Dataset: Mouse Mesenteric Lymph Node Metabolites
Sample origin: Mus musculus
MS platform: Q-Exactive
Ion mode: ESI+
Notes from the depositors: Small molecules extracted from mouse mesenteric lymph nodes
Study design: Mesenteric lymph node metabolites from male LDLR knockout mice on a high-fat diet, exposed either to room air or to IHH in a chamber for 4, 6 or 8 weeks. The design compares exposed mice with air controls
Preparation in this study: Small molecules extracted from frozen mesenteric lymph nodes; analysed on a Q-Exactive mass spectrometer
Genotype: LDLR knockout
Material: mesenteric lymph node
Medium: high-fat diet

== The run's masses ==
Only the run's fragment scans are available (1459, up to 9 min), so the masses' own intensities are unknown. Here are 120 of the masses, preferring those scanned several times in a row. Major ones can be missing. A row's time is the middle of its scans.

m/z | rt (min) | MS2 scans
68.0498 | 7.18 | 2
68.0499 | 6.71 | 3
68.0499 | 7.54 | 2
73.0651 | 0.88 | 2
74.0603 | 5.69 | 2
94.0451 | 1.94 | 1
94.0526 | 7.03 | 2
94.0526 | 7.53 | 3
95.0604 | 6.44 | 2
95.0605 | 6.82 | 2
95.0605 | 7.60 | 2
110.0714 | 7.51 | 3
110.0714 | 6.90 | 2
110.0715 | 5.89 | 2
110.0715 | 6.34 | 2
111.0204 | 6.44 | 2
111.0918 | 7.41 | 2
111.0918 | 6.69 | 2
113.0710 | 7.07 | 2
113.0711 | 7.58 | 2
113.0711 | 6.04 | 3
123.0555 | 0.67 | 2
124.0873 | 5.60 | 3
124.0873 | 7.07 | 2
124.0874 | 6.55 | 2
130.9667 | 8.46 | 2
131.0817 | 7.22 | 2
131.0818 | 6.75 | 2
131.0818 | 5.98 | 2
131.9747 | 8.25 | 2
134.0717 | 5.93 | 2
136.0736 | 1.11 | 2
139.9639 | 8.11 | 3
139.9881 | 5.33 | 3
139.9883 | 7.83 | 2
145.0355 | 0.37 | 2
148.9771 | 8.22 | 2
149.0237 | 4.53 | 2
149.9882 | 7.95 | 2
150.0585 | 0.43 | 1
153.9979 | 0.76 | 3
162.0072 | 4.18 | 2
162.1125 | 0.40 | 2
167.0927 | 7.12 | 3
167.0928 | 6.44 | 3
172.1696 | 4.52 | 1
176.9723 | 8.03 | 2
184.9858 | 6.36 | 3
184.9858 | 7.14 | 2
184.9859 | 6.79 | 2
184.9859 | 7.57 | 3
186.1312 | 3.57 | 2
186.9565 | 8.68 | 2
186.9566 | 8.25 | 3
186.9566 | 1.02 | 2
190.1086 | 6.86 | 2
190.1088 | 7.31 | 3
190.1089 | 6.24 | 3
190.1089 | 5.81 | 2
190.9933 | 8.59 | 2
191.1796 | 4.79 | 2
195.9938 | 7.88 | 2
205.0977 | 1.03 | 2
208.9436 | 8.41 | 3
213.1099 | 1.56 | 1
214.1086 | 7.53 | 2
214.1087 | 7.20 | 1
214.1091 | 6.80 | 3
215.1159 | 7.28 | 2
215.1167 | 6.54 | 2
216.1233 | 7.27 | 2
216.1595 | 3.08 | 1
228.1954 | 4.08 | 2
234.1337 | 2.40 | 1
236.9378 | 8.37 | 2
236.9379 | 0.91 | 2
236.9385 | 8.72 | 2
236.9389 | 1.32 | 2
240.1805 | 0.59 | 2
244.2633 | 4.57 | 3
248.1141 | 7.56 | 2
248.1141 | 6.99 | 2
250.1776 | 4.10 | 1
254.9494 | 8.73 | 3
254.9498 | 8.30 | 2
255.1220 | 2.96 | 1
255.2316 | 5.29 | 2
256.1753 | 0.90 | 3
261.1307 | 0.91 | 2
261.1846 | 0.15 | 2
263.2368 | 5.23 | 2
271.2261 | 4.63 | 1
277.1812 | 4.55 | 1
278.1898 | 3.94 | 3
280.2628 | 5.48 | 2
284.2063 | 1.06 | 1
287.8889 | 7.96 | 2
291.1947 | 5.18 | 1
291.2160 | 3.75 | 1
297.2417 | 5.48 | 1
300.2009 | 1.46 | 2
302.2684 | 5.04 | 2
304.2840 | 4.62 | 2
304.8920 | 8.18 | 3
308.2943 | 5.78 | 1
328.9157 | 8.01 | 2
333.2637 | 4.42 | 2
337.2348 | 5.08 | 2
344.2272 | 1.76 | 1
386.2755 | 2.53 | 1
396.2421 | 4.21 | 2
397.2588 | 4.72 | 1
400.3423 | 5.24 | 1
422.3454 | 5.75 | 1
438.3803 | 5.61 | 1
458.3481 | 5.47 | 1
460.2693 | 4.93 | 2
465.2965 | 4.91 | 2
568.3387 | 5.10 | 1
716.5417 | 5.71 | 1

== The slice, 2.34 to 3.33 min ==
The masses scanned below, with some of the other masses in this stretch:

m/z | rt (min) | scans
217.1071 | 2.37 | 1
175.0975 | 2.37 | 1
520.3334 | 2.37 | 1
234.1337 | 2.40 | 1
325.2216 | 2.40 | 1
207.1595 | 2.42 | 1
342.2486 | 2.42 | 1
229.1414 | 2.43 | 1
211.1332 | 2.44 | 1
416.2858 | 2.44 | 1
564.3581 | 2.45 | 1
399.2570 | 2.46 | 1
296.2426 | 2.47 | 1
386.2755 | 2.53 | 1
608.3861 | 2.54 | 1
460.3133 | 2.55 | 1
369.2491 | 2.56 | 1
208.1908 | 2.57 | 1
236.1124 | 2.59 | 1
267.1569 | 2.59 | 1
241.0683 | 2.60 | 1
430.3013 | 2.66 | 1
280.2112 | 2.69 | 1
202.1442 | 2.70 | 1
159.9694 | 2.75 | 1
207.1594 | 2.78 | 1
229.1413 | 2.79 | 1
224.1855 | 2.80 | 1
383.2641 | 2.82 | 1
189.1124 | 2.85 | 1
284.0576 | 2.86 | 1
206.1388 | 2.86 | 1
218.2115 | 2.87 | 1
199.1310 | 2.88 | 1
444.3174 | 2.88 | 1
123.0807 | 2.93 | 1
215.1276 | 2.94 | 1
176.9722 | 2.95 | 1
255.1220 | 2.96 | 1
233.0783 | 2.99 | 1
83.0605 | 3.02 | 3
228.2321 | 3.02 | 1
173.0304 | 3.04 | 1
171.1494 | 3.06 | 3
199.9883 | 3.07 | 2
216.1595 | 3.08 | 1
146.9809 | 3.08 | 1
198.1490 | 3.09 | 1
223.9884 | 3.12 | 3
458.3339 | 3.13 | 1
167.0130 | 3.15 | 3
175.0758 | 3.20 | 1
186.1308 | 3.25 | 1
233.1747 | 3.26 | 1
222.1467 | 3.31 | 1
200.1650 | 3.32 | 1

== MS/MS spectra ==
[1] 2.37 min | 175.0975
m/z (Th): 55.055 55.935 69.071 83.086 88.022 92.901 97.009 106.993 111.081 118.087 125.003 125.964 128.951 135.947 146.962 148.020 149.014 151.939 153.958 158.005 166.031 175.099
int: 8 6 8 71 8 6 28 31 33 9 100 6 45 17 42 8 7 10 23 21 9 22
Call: Losses from the precursor: CH2O2 + H2O to 111.081. Small ions: 118.087 C5H12NO2+, 111.081 C7H11O+, 83.086 C6H11+, 69.071 C5H9+, 55.055 C4H7+. No confident formula. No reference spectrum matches.

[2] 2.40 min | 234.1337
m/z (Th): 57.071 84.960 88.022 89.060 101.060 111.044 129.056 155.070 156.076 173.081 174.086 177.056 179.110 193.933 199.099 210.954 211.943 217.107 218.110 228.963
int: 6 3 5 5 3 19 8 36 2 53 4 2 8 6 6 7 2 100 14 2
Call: Ion formula C10H20NO5+; adduct and structure open.
Annotated peaks: m/z 57.071 C4H9+; m/z 89.060 C4H9O2+; m/z 111.044 C6H7O2+; m/z 155.070 C8H11O3+; m/z 173.081 C8H13O4+ (loss of C2H7NO); m/z 217.107 C10H17O5+ (loss of NH3)

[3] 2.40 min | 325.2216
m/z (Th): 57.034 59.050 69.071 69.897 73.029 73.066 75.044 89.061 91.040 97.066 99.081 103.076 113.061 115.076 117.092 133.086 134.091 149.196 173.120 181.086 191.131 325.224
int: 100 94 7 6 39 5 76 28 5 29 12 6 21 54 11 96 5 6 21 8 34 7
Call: Ion C15H33O7+, likely [M+H]+ of C15H32O7; structure open.
Annotated peaks: m/z 57.034 C3H5O+; m/z 59.050 C3H7O+; m/z 69.071 C5H9+; m/z 73.029 C3H5O2+; m/z 73.066 C4H9O+; m/z 75.044 C3H7O2+; m/z 89.061 C4H9O2+; m/z 91.040 C3H7O3+; m/z 97.066 C6H9O+; m/z 99.081 C6H11O+; m/z 103.076 C5H11O2+; m/z 115.076 C6H11O2+; m/z 117.092 C6H13O2+; m/z 133.086 C6H13O3+; m/z 325.224 C15H33O7+ precursor
Ranked candidates for C15H32O7 [M+H]+: CC(O)COCC(COCC(C)OCC(C)O)OCC(C)O: 0.12; CC(O)COC(C)COCC(O)COC(C)COC(C)CO: 0.05; something else: 0.83

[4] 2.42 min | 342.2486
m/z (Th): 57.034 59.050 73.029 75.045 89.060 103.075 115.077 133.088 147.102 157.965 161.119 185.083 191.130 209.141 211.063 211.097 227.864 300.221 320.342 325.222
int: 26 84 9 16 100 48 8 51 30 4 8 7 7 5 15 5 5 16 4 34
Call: Comes out with scan 3, and the two masses fit one molecule, C15H32O7, as [M+H]+ there and [M+NH4]+ here. So this ion is probably C15H36NO7+.
Annotated peaks: m/z 57.034 C3H5O+; m/z 59.050 C3H7O+; m/z 73.029 C3H5O2+; m/z 75.045 C3H7O2+; m/z 89.060 C4H9O2+; m/z 103.075 C5H11O2+; m/z 115.077 C6H11O2+; m/z 147.102 C7H15O3+; m/z 325.222 C15H33O7+ (loss of NH3)

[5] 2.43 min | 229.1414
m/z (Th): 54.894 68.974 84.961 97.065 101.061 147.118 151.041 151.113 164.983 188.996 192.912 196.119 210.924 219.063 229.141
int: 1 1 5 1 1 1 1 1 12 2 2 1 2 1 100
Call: Likely inorganic or metal-containing ion. This scan alone may not settle the call.

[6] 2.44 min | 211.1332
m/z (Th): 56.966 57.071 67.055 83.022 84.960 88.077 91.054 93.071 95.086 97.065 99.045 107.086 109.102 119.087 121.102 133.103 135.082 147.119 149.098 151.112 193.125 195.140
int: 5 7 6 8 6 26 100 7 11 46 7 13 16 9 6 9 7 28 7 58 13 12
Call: Ion C12H19O3+, likely [M+H]+ of C12H18O3; structure open.
Annotated peaks: m/z 57.071 C4H9+; m/z 67.055 C5H7+; m/z 91.054 C7H7+; m/z 93.071 C7H9+; m/z 95.086 C7H11+; m/z 97.065 C6H9O+; m/z 99.045 C5H7O2+; m/z 107.086 C8H11+; m/z 109.102 C8H13+; m/z 121.102 C9H13+ (loss of C3H6O3); m/z 151.112 C10H15O+ (loss of C2H4O2)
Ranked candidates for C12H18O3 [M+H]+: Jasmonic acid, CCC=CCC1C(=O)CCC1CC(=O)O: 0.48; something else: 0.52

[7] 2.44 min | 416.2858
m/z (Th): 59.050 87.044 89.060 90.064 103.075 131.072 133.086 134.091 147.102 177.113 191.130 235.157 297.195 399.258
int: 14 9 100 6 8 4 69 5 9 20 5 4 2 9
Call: Ion C18H42NO9+, likely [M+NH4]+ of C18H38O9; structure open. Class: Organooxygen compounds.
Annotated peaks: m/z 59.050 C3H7O+; m/z 87.044 C4H7O2+; m/z 89.060 C4H9O2+; m/z 103.075 C5H11O2+; m/z 133.086 C6H13O3+; m/z 147.102 C7H15O3+; m/z 177.113 C8H17O4+; m/z 399.258 C18H39O9+ (loss of NH3)
Ranked candidates for C18H38O9 [M+NH4]+: CC(O)COC(C)COCCOCCOCCOCCOCCOCCO (in silico): 0.13; COCCOCCOCCOCCOCCOCCOCCOCCCO: 0.05; COCCOCCOCCOCCOCCOCCOCCOCCOC: 0.05; CC(CO)OCC(C)OCCOCCOCCOCCOCCOCCO (in silico): 0.03; something else: 0.74

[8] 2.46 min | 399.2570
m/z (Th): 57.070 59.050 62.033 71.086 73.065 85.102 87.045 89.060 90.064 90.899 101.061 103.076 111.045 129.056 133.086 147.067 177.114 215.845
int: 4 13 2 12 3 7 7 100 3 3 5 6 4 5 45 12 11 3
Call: Comes out with scan 7, and together they fit one molecule, C18H38O9, as [M+NH4]+ there and [M+H]+ here. So this ion is probably C18H39O9+.
Annotated peaks: m/z 57.070 C4H9+; m/z 59.050 C3H7O+; m/z 71.086 C5H11+; m/z 85.102 C6H13+; m/z 87.045 C4H7O2+; m/z 89.060 C4H9O2+; m/z 101.061 C5H9O2+; m/z 103.076 C5H11O2+; m/z 111.045 C6H7O2+; m/z 129.056 C6H9O3+; m/z 133.086 C6H13O3+
Ranked candidates for C18H38O9 [M+H]+: CC(O)COC(C)COCCOCCOCCOCCOCCOCCO (in silico): 0.06; COCCOCCOCCOCCOCCOCCOCCOCCOC: 0.06; something else: 0.88

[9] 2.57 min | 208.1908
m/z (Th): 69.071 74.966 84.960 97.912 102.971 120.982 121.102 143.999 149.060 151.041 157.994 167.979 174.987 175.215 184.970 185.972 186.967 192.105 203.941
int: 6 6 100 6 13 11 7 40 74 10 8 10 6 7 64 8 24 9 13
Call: Tentative composition C10H26NO3+. This spectrum alone may not be enough to confirm it. Much of the strong signal is not assigned to this ion.

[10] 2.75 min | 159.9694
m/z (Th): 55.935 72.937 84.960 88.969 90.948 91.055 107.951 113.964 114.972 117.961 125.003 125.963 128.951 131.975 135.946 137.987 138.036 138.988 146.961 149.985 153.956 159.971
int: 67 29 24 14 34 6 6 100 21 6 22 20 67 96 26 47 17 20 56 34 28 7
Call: Likely inorganic or metal-containing ion.

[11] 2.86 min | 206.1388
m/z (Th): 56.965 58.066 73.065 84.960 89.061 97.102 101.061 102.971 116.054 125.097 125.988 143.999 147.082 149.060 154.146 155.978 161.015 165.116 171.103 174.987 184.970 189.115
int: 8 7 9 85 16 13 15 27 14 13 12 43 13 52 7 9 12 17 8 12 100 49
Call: Ion C9H20NO4+, likely [M+NH4]+ of C9H16O4; structure open. Much of the strong signal is not assigned to this ion.

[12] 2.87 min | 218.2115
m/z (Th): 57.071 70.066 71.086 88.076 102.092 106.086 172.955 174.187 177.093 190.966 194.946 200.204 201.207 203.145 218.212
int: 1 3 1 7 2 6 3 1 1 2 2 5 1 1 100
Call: Ion formula C12H28NO2+; adduct and structure open.
Annotated peaks: m/z 57.071 C4H9+; m/z 71.086 C5H11+; m/z 218.212 C12H28NO2+ precursor

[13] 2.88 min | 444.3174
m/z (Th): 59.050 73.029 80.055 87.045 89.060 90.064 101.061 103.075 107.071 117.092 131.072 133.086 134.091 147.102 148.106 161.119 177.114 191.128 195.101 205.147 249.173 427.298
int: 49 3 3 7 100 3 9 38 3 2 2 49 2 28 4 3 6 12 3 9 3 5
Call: Ion C20H46NO9+, likely [M+NH4]+ of C20H42O9; structure open. Class: Organooxygen compounds.
Annotated peaks: m/z 59.050 C3H7O+; m/z 87.045 C4H7O2+; m/z 89.060 C4H9O2+; m/z 101.061 C5H9O2+; m/z 103.075 C5H11O2+; m/z 133.086 C6H13O3+; m/z 147.102 C7H15O3+; m/z 191.128 C9H19O4+

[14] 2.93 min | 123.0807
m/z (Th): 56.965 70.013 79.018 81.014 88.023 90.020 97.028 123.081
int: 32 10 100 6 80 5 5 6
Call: Ion C8H11O+, likely [M+H]+ of C8H10O; structure open. Much of the strong signal is not assigned to this ion.

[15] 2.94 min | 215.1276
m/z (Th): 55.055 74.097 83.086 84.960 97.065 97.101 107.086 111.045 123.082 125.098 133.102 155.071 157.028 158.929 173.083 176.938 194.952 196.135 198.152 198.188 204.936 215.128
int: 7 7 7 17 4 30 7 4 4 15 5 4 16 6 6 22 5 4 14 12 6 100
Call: Tentative composition C11H19O4+. Another ion of the same compound would help confirm this.

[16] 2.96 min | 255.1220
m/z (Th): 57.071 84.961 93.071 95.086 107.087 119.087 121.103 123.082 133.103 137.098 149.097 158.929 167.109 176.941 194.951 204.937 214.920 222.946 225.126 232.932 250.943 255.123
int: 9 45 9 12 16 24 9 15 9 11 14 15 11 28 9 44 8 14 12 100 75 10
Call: Likely inorganic or metal-containing ion.

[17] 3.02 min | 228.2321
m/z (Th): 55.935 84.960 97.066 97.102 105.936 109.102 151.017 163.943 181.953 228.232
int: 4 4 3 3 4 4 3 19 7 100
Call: Likely inorganic or metal-containing ion. This scan alone may not settle the call.

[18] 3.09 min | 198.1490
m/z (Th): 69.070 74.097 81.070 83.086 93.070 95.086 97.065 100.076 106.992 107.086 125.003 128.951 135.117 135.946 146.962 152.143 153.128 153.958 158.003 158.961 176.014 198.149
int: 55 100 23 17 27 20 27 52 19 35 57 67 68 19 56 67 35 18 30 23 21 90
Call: Tentative composition C11H20NO2+.
Annotated peaks: m/z 69.070 C5H9+; m/z 74.097 C4H12N+; m/z 81.070 C6H9+; m/z 83.086 C6H11+; m/z 93.070 C7H9+; m/z 95.086 C7H11+; m/z 97.065 C6H9O+; m/z 100.076 C5H10NO+ (loss of C6H10O); m/z 107.086 C8H11+ (loss of C3H9NO2); m/z 135.117 C10H15+ (loss of CH5NO2); m/z 152.143 C10H18N+ (loss of CH2O2); m/z 153.128 C10H17O+ (loss of CH3NO); m/z 198.149 C11H20NO2+ precursor

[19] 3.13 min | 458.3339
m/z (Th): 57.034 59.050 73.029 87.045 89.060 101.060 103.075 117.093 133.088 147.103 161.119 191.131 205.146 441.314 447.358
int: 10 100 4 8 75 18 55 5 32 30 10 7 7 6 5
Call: Ion formula C21H48NO9+; adduct and structure open. Class: Organooxygen compounds.
Annotated peaks: m/z 57.034 C3H5O+; m/z 59.050 C3H7O+; m/z 73.029 C3H5O2+; m/z 87.045 C4H7O2+; m/z 89.060 C4H9O2+; m/z 101.060 C5H9O2+; m/z 103.075 C5H11O2+

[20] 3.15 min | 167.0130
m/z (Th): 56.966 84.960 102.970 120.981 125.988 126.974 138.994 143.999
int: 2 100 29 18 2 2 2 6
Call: Likely inorganic or metal-containing ion.

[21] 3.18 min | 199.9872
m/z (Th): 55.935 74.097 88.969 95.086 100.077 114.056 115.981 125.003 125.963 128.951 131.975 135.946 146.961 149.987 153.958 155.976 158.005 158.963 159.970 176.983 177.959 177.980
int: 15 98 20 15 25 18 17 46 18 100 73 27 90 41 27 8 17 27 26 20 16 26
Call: Likely inorganic or metal-containing ion.

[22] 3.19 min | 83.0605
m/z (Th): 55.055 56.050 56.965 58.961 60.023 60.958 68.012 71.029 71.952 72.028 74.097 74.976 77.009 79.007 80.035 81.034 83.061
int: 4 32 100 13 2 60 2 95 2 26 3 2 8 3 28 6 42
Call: Tentative composition C4H7N2+. This spectrum alone may not be enough to confirm it. Much of the strong signal is not assigned to this ion.

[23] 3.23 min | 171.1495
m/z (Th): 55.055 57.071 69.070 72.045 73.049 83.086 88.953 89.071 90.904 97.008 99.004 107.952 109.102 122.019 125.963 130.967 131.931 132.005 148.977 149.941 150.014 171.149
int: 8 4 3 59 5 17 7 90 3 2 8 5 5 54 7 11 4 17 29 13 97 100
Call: Ion formula C9H19N2O+; adduct and structure open. This scan alone may not settle the call.

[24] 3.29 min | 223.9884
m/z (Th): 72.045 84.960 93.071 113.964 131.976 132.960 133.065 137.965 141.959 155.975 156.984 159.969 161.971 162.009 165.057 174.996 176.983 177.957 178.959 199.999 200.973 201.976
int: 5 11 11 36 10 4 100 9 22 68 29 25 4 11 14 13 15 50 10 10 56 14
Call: Likely inorganic or metal-containing ion.

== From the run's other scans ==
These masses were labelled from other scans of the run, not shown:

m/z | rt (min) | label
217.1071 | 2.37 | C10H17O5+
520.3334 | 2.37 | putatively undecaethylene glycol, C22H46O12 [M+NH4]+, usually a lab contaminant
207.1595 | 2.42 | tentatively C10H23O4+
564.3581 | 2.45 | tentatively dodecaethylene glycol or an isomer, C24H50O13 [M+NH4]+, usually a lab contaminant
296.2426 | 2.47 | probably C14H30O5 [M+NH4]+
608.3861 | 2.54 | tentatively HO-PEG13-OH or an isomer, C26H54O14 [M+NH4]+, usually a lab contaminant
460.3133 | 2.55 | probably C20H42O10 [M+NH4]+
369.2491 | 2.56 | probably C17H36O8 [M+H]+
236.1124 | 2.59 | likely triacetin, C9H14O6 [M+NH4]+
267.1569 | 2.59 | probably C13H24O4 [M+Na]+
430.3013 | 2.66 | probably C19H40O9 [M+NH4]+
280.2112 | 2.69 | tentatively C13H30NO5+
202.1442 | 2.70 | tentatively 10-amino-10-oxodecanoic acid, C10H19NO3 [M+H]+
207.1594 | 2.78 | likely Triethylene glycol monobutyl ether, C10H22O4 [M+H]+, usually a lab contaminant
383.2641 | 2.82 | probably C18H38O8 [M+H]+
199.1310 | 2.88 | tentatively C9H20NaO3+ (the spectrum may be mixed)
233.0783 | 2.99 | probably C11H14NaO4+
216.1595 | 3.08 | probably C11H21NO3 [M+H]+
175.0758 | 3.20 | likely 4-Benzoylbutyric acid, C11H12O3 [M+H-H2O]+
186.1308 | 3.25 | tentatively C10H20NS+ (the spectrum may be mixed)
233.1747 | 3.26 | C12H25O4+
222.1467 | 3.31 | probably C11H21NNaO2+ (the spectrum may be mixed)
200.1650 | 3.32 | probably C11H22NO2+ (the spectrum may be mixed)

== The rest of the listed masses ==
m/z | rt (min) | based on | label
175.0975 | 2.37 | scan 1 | unknown
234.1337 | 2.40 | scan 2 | C10H20NO5+
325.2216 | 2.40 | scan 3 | probably C15H32O7 [M+H]+
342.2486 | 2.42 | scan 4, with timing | probably [M+NH4]+ of the molecule that gives 325.2216 (C15H32O7)
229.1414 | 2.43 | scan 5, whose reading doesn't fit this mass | unknown
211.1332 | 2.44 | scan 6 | probably C12H18O3 [M+H]+
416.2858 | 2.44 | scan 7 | probably C18H38O9 [M+NH4]+
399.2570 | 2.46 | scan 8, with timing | probably [M+H]+ of the molecule that gives 416.2858 (C18H38O9)
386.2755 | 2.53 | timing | probably [M+NH4]+ of the molecule that gives 369.2491 (C17H36O8)
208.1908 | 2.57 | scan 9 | tentatively C10H26NO3+ (the spectrum may be mixed)
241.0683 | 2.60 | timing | probably [M+Na]+ of the molecule that gives 236.1124 (likely triacetin)
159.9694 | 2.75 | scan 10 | probably an inorganic or metal-containing ion
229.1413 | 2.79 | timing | probably [M+Na]+ of the molecule that gives 207.1594 (likely Triethylene glycol monobutyl ether), usually a lab contaminant
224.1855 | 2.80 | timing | probably [M+NH4]+ of the molecule that gives 207.1594 (likely Triethylene glycol monobutyl ether), usually a lab contaminant
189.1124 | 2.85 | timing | probably [M+H]+ of the molecule that gives 206.1388 (C9H16O4)
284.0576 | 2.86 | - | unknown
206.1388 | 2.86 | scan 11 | probably C9H16O4 [M+NH4]+ (the spectrum may be mixed)
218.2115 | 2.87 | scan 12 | C12H28NO2+
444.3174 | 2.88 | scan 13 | probably C20H42O9 [M+NH4]+
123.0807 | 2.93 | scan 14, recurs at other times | probably C8H10O [M+H]+ (the spectrum may be mixed) (perhaps background, or a peak's tail)
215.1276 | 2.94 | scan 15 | tentatively C11H19O4+
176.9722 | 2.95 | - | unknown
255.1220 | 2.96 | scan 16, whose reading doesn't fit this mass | unknown
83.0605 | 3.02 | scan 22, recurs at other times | tentatively C4H7N2+ (the spectrum may be mixed) (perhaps background, or a peak's tail)
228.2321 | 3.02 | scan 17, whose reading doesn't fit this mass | unknown
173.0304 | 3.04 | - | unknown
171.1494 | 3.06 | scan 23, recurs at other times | probably C9H19N2O+ (perhaps background, or a peak's tail)
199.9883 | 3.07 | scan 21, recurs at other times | probably an inorganic or metal-containing ion (perhaps background, or a peak's tail)
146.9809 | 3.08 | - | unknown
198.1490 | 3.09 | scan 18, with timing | probably [M+H-H2O]+ of the molecule that gives 216.1595 (C11H21NO3)
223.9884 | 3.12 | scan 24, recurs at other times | probably an inorganic or metal-containing ion (perhaps background, or a peak's tail)
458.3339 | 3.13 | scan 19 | C21H48NO9+
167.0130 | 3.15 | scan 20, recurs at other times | probably an inorganic or metal-containing ion (perhaps background, or a peak's tail)

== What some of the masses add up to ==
- At 2.40 min, 2 masses probably come from one molecule, C15H32O7: 325.2216 [M+H]+ and 342.2486 [M+NH4]+.
- At 2.44 min, 2 masses probably come from one molecule, C18H38O9: 416.2858 [M+NH4]+ and 399.2570 [M+H]+.
- At 2.56 min, 2 masses probably come from one molecule, C17H36O8: 369.2491 [M+H]+ and 386.2755 [M+NH4]+.
- At 2.59 min, 2 masses probably come from one molecule, likely triacetin (C9H14O6): 236.1124 [M+NH4]+ and 241.0683 [M+Na]+.
- At 2.78 min, 3 masses probably come from one molecule, likely Triethylene glycol monobutyl ether (C10H22O4), usually a lab contaminant: 207.1594 [M+H]+, 229.1413 [M+Na]+ and 224.1855 [M+NH4]+.
- At 2.86 min, 2 masses probably come from one molecule, C9H16O4: 206.1388 [M+NH4]+ and 189.1124 [M+H]+.
- At 3.08 min, 2 masses probably come from one molecule, C11H21NO3: 216.1595 [M+H]+ and 198.1490 [M+H-H2O]+.